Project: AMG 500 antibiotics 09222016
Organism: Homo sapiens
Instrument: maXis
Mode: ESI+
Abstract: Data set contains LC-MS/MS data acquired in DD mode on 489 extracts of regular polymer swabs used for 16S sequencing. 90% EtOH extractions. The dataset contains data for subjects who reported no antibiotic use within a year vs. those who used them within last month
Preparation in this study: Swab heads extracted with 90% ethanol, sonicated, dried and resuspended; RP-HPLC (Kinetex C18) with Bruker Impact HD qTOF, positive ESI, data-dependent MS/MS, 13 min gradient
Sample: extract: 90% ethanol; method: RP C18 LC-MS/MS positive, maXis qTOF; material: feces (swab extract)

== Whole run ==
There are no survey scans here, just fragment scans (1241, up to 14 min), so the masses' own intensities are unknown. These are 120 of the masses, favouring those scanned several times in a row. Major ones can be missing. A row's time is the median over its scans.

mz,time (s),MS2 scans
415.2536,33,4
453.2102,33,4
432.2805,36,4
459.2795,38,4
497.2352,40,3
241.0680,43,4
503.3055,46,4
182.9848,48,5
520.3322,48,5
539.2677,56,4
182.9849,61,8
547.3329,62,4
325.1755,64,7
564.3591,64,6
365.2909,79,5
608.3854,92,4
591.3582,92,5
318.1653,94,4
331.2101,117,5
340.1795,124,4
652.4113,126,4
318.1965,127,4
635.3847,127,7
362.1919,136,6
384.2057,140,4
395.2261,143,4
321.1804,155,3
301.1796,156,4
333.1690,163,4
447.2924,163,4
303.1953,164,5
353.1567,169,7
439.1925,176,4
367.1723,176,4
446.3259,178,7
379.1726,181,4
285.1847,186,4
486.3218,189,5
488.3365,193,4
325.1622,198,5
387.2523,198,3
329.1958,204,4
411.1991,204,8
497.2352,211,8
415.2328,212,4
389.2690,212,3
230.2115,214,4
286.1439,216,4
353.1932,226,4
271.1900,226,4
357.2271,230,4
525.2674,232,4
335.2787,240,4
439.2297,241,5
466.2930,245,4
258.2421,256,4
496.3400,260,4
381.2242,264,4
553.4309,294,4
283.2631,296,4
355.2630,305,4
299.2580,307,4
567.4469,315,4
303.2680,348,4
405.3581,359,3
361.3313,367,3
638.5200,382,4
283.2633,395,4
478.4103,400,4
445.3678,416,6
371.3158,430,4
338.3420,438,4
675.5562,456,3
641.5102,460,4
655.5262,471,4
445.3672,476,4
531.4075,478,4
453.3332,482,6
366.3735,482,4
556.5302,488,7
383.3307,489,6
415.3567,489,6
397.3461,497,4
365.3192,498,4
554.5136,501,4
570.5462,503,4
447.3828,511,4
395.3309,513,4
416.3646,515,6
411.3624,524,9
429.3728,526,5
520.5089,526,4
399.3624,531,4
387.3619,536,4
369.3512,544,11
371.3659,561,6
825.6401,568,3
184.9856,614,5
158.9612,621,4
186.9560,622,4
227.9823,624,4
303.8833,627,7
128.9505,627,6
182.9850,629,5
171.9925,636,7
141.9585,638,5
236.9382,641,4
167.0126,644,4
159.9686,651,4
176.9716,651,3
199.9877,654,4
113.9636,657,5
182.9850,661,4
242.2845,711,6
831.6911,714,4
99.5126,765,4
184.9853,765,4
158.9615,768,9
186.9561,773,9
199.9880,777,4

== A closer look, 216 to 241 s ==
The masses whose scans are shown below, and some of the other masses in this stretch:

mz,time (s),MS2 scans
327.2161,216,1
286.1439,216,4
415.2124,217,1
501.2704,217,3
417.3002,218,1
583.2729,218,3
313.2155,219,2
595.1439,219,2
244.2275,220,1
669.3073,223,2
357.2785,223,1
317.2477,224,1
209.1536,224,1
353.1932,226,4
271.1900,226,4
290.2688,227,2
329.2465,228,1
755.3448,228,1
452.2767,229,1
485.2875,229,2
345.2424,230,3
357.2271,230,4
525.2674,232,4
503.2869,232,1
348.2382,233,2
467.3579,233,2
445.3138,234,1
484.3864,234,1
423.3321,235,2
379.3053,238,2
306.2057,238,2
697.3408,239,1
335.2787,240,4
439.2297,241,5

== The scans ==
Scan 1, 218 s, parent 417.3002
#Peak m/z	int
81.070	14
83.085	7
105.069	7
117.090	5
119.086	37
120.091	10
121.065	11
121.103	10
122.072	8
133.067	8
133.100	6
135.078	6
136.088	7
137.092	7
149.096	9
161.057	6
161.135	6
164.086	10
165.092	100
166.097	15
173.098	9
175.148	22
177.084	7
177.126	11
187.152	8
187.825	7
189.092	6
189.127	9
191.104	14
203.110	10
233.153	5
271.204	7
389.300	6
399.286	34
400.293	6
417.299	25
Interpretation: Best ion formula, uncertain: C26H41O4+.
Assigned peaks: 81.070: C6H9+ | 83.085: C6H11+ | 119.086: C9H11+ | 121.065: C8H9O+ | 149.096: C10H13O+ | 165.092: C10H13O2+ | 175.148: C13H19+ | 189.127: C13H17O+ | 233.153: C15H21O2+ | 271.204: C19H27O+ | 417.299: C26H41O4+ precursor

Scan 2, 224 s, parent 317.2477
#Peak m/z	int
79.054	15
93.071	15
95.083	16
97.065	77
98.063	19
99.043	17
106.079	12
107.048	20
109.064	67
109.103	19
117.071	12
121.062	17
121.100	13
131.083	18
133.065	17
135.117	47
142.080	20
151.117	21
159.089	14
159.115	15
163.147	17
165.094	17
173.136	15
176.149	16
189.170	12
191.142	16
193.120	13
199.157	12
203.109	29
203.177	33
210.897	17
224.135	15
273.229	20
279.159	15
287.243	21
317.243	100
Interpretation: Small ions: 135.117 C10H15+, 121.100 C9H13+, 97.065 C6H9O+, 79.054 C6H7+. Ranked ion formulas (unconfirmed): C21H33O2+, score 0.37.

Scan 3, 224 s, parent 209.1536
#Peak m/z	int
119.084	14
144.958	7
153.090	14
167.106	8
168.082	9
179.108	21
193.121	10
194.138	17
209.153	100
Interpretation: Composition C13H21O2+; not identified further. A better scan would help confirm this.

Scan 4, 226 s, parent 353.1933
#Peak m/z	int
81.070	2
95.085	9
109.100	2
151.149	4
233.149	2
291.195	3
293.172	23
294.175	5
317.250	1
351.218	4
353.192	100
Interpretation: Best ion formula, uncertain: C17H30NaO6+. A better scan would help confirm this.
Assigned peaks: 81.070: C6H9+ | 95.085: C7H11+ | 291.195: C16H28NaO3+ loss of CH2O3 | 293.172: C15H26NaO4+ loss of C2H4O2 | 353.192: C17H30NaO6+ precursor

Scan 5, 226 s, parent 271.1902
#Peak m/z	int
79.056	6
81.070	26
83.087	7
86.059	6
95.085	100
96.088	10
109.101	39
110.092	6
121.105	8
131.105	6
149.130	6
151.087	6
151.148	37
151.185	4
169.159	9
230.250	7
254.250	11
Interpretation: Best ion formula, uncertain: C15H27O4+. A better scan would help confirm this.
Assigned peaks: 81.070: C6H9+ | 95.085: C7H11+ | 109.101: C8H13+ | 151.148: C11H19+ | 169.159: C11H21O+

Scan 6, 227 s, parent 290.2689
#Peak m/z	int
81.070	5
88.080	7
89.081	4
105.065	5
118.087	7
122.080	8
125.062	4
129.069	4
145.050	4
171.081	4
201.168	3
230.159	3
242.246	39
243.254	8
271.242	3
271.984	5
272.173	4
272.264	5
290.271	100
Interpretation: Ion C16H36NO3+, likely [M+H]+ of C16H35NO3; structure open. A better scan would help confirm this.
Assigned peaks: 81.070: C6H9+ | 118.087: C5H12NO2+ | 122.080: C4H12NO3+ | 242.246: C15H32NO+ loss of CH4O2 | 290.271: C16H36NO3+ precursor

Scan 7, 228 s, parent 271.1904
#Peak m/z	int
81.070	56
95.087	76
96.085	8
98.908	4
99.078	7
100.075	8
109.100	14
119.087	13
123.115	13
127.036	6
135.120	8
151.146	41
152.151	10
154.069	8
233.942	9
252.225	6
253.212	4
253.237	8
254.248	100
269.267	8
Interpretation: Composition C15H27O4+; not identified further. A better scan would help confirm this. Some main peaks are unassigned, so the spectrum may be mixed.

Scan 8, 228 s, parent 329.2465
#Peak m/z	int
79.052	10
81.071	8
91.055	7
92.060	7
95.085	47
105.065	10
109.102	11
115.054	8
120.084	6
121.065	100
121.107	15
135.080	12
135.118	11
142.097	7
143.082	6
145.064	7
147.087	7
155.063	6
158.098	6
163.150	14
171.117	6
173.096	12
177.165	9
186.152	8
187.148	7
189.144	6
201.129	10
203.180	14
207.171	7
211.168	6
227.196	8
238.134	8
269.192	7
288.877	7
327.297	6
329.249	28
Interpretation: Ion C22H33O2+, likely [M+H]+ of C22H32O2; structure open.
Assigned peaks: 81.071: C6H9+ | 95.085: C7H11+ | 115.054: C9H7+ | 121.065: C8H9O+ | 135.080: C9H11O+ | 145.064: C10H9O+ | 171.117: C13H15+ | 173.096: C12H13O+ | 187.148: C14H19+ | 203.180: C15H23+ | 329.249: C22H33O2+ precursor
Ranked candidates for C22H32O2 [M+H]+: CC(CO)C1CCC2C3CCC4=CC(=O)C=CC4(C)C3CCC12C (0.38) | CC12C=CC(=O)C=C1CCC1C2CCC2(C)C(CCCO)CCC12 (0.16) | COCC1C(C)CC2C3CCC4=CC(=O)C=CC4(C)C3CCC12C (0.09) | something else (0.37)

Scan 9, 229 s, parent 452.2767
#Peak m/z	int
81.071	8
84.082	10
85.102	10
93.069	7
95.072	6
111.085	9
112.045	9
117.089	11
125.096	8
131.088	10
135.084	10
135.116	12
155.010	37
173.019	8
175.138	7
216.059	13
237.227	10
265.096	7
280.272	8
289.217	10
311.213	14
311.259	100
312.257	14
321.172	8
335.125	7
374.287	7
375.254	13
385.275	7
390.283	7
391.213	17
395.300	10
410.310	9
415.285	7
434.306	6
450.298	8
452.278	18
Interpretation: Level 3: LPE 16:1 | C21H42NO7P | [M+H]+.
Assigned peaks: 81.071: C6H9+ | 85.102: C6H13+ | 93.069: C7H9+ | 125.096: C8H13O+ | 135.116: C10H15+ | 155.010: C3H8O5P+ | 289.217: C19H29O2+ | 311.259: C19H35O3+ | 452.278: C21H43NO7P+ precursor

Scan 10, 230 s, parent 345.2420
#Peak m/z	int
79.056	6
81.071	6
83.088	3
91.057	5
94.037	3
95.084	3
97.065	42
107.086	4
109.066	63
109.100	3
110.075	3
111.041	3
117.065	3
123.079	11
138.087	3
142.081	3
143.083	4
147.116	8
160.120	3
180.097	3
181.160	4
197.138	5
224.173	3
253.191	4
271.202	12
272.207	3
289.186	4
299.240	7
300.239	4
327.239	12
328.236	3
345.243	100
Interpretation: Composition C22H33O3+; not identified further. Class: Steroids and steroid derivatives.
Assigned peaks: 97.065: C6H9O+ | 107.086: C8H11+ | 109.066: C7H9O+ | 147.116: C11H15+ | 345.243: C22H33O3+ precursor
Ranked candidates for C22H32O3 [M+H]+: Testosterone propionate, CCC(=O)OC1CCC2C3CCC4=CC(=O)CCC4(C)C3CCC12C (0.26) | 3-oxo-23,24-bisnor-4-cholenoate, CC(C(=O)O)C1CCC2C3CCC4=CC(=O)CCC4(C)C3CCC12C (0.13) | CC12CCC(=O)C=C1CCC1C2CCC2(C)C1CCC21CCC(O)O1 (0.07) | CCOC(=O)C1CCC2C3CCC4=CC(=O)CCC4(C)C3CCC12C (0.06) | something else (0.48)

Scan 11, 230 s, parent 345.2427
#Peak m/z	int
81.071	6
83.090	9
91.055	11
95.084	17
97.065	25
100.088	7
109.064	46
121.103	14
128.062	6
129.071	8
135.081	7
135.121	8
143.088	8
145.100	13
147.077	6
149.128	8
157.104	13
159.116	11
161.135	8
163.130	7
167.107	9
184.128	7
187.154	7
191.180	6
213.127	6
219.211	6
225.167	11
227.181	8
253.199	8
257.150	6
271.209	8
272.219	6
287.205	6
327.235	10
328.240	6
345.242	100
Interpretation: Composition C22H33O3+; not identified further.

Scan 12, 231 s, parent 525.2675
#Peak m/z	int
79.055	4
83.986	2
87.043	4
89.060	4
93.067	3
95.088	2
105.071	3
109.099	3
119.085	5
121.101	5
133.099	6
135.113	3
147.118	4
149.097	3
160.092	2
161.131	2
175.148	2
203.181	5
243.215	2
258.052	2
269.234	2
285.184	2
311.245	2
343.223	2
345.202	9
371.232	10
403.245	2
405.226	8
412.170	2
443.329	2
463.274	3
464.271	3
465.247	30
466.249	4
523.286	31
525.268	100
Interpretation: Neutral losses: C2H4O2 to 465.247. Small ions: 149.097 C10H13O+, 135.113 C5H15N2O2+, 121.101 C9H13+, 119.085 C9H11+, 105.071 C8H9+, 89.060 C4H9O2+, 87.043 C4H7O2+, 79.055 C6H7+.

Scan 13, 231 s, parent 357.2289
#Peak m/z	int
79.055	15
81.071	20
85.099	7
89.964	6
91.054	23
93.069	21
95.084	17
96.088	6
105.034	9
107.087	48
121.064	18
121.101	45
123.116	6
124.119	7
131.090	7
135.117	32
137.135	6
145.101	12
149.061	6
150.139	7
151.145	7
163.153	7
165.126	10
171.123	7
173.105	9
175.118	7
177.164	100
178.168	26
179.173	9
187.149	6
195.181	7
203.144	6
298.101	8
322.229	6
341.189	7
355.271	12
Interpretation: Best ion formula, uncertain: C19H33O6+. A better scan would help confirm this.
Assigned peaks: 79.055: C6H7+ | 91.054: C7H7+ | 93.069: C7H9+ | 105.034: C7H5O+ | 121.064: C8H9O+ | 121.101: C9H13+ | 135.117: C10H15+ | 145.101: C11H13+ | 177.164: C13H21+ | 187.149: C14H19+

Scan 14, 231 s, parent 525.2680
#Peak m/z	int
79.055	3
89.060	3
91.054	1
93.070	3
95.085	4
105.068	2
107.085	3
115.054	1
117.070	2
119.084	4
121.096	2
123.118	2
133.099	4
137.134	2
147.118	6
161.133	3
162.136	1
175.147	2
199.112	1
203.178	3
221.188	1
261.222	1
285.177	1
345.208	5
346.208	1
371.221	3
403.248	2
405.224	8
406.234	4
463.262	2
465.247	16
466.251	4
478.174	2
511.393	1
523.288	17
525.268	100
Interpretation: Neutral losses: C2H4O2 to 465.247. Small ions: 161.133 C12H17+, 121.096 C4H13N2O2+, 117.070 C9H9+, 115.054 C9H7+, 107.085 C8H11+, 95.085 C7H11+, 93.070 C7H9+, 91.054 C7H7+, 89.060 C4H9O2+. Often a marker: 89.060 (polyethylene glycol unit); isomers are possible.

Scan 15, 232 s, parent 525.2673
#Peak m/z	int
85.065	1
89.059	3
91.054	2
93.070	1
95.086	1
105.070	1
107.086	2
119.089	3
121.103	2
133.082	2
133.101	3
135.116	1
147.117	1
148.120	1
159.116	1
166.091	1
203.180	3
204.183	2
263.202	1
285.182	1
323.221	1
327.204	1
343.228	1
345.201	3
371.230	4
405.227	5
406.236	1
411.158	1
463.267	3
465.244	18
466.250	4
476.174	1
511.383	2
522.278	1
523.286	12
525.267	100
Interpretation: Small ions: 147.117 C11H15+, 133.101 C10H13+, 107.086 C8H11+, 105.070 C8H9+, 95.086 C7H11+, 93.070 C7H9+, 91.054 C7H7+.

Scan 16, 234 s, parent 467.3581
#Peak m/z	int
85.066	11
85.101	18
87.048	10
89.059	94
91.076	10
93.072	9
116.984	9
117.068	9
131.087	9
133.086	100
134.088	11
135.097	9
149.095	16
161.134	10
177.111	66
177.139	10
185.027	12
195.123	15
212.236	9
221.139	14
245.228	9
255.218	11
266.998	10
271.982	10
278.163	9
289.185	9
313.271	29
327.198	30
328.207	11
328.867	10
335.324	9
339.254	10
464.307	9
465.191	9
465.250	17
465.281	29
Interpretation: Ion C24H51O8+, likely [M+H]+ of C24H50O8; structure open.
Assigned peaks: 85.101: C6H13+ | 89.059: C4H9O2+ | 91.076: C4H11O2+ | 133.086: C6H13O3+ | 149.095: C10H13O+ | 195.123: C8H19O5+ | 221.139: C10H21O5+
Ranked candidates for C24H50O8 [M+H]+: CCCCCCCCCCOCCOCCOCCOCCOCCOCCOCCO (0.21) | OCCOCCOCCOCCCCCCCCCCCCOCCOCCOCCO (0.08) | something else (0.71)

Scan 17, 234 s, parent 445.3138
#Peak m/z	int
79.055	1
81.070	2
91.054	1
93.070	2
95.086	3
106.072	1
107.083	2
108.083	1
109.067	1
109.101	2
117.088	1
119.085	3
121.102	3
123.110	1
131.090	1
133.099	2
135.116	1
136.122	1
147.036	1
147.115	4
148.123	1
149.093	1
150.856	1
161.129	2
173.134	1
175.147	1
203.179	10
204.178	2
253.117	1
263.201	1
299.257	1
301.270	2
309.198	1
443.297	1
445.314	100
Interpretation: [M+Na]+ of C22H46O7; a weak lead is CCCCCCCCCCOCCOCCOCCOCCOCCOCCO or something close to it. Class: Organooxygen compounds. This ion alone may not settle the call.
Assigned peaks: 79.055: C6H7+ | 81.070: C6H9+ | 91.054: C7H7+ | 93.070: C7H9+ | 95.086: C7H11+ | 109.101: C8H13+ | 119.085: C9H11+ | 135.116: C10H15+ | 175.147: C13H19+ | 203.179: C15H23+ | 299.257: C18H35O3+ | 445.314: C22H46NaO7+ precursor

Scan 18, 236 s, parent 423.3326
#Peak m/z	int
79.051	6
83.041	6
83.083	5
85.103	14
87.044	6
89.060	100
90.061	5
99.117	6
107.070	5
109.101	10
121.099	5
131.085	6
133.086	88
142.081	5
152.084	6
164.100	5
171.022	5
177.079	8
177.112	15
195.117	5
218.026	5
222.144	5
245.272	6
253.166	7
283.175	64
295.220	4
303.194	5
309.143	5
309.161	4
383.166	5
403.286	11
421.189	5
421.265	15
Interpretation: Elutes with scan 17, and together they fit one molecule, C22H46O7, as [M+Na]+ there and [M+H]+ here. [M+H]+ of C22H46O7; a weak lead is CCCCCCCCCCOCCOCCOCCOCCOCCOCCO or something close to it. Class: Organooxygen compounds.
Assigned peaks: 87.044: C4H7O2+ | 89.060: C4H9O2+ | 99.117: C7H15+ | 107.070: C4H11O3+ | 109.101: C8H13+ | 131.085: C10H11+ | 133.086: C6H13O3+ | 177.112: C8H17O4+ | 283.175: C12H27O7+

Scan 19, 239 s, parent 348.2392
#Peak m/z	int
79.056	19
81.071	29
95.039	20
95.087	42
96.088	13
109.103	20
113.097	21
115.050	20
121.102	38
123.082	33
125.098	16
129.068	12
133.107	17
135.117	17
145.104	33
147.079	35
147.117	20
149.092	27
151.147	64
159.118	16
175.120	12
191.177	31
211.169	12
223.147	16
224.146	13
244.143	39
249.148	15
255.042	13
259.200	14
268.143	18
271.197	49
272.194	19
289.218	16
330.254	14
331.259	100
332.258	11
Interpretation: Best ion formula, uncertain: C17H34NO6+. A better scan would help confirm this. Some main peaks are unassigned, so the spectrum may be mixed.

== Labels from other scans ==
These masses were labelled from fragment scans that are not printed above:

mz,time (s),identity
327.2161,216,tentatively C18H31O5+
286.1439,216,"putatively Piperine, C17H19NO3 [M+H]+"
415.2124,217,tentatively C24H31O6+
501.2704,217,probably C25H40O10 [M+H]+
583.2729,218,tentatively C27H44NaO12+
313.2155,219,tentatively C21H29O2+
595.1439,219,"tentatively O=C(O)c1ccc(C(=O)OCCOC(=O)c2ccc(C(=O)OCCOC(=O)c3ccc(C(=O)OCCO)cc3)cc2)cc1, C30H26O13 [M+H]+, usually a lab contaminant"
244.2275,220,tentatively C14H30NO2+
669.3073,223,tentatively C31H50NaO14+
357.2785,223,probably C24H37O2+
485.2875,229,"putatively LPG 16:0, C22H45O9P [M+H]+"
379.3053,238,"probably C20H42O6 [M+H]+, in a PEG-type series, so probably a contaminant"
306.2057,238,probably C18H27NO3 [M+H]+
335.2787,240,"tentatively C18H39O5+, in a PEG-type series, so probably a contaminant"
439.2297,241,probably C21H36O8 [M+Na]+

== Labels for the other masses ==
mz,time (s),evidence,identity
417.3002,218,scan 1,tentatively C26H41O4+
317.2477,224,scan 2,unknown
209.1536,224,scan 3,probably C13H21O2+
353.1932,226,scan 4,tentatively C17H30NaO6+
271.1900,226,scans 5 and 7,tentatively C15H27O4+
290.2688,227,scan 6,probably C16H35NO3 [M+H]+
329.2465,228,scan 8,probably C22H32O2 [M+H]+
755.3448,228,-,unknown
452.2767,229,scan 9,"LPE 16:1, C21H42NO7P [M+H]+"
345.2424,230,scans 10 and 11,C22H33O3+
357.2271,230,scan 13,tentatively C19H33O6+
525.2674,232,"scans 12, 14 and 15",unknown
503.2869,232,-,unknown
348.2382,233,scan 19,tentatively C17H34NO6+ (the spectrum may be mixed)
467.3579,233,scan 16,"probably C24H50O8 [M+H]+, in a PEG-type series, so probably a contaminant"
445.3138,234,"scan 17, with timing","probably [M+Na]+ of the molecule that gives 423.3321 (tentatively CCCCCCCCCCOCCOCCOCCOCCOCCOCCO or an isomer), usually a lab contaminant"
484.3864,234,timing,"probably [M+NH4]+ of the molecule that gives 467.3579 (C24H50O8), in a PEG-type series, so probably a contaminant"
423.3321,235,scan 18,"tentatively CCCCCCCCCCOCCOCCOCCOCCOCCOCCO or an isomer, C22H46O7 [M+H]+, usually a lab contaminant"
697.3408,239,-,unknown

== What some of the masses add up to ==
- At 233 s, 2 masses probably come from one molecule, C24H50O8, in a PEG-type series, so probably a contaminant: 467.3579 [M+H]+ and 484.3864 [M+NH4]+.
- At 235 s, 2 masses probably come from one molecule, tentatively CCCCCCCCCCOCCOCCOCCOCCOCCOCCO or an isomer (C22H46O7), usually a lab contaminant: 423.3321 [M+H]+ and 445.3138 [M+Na]+.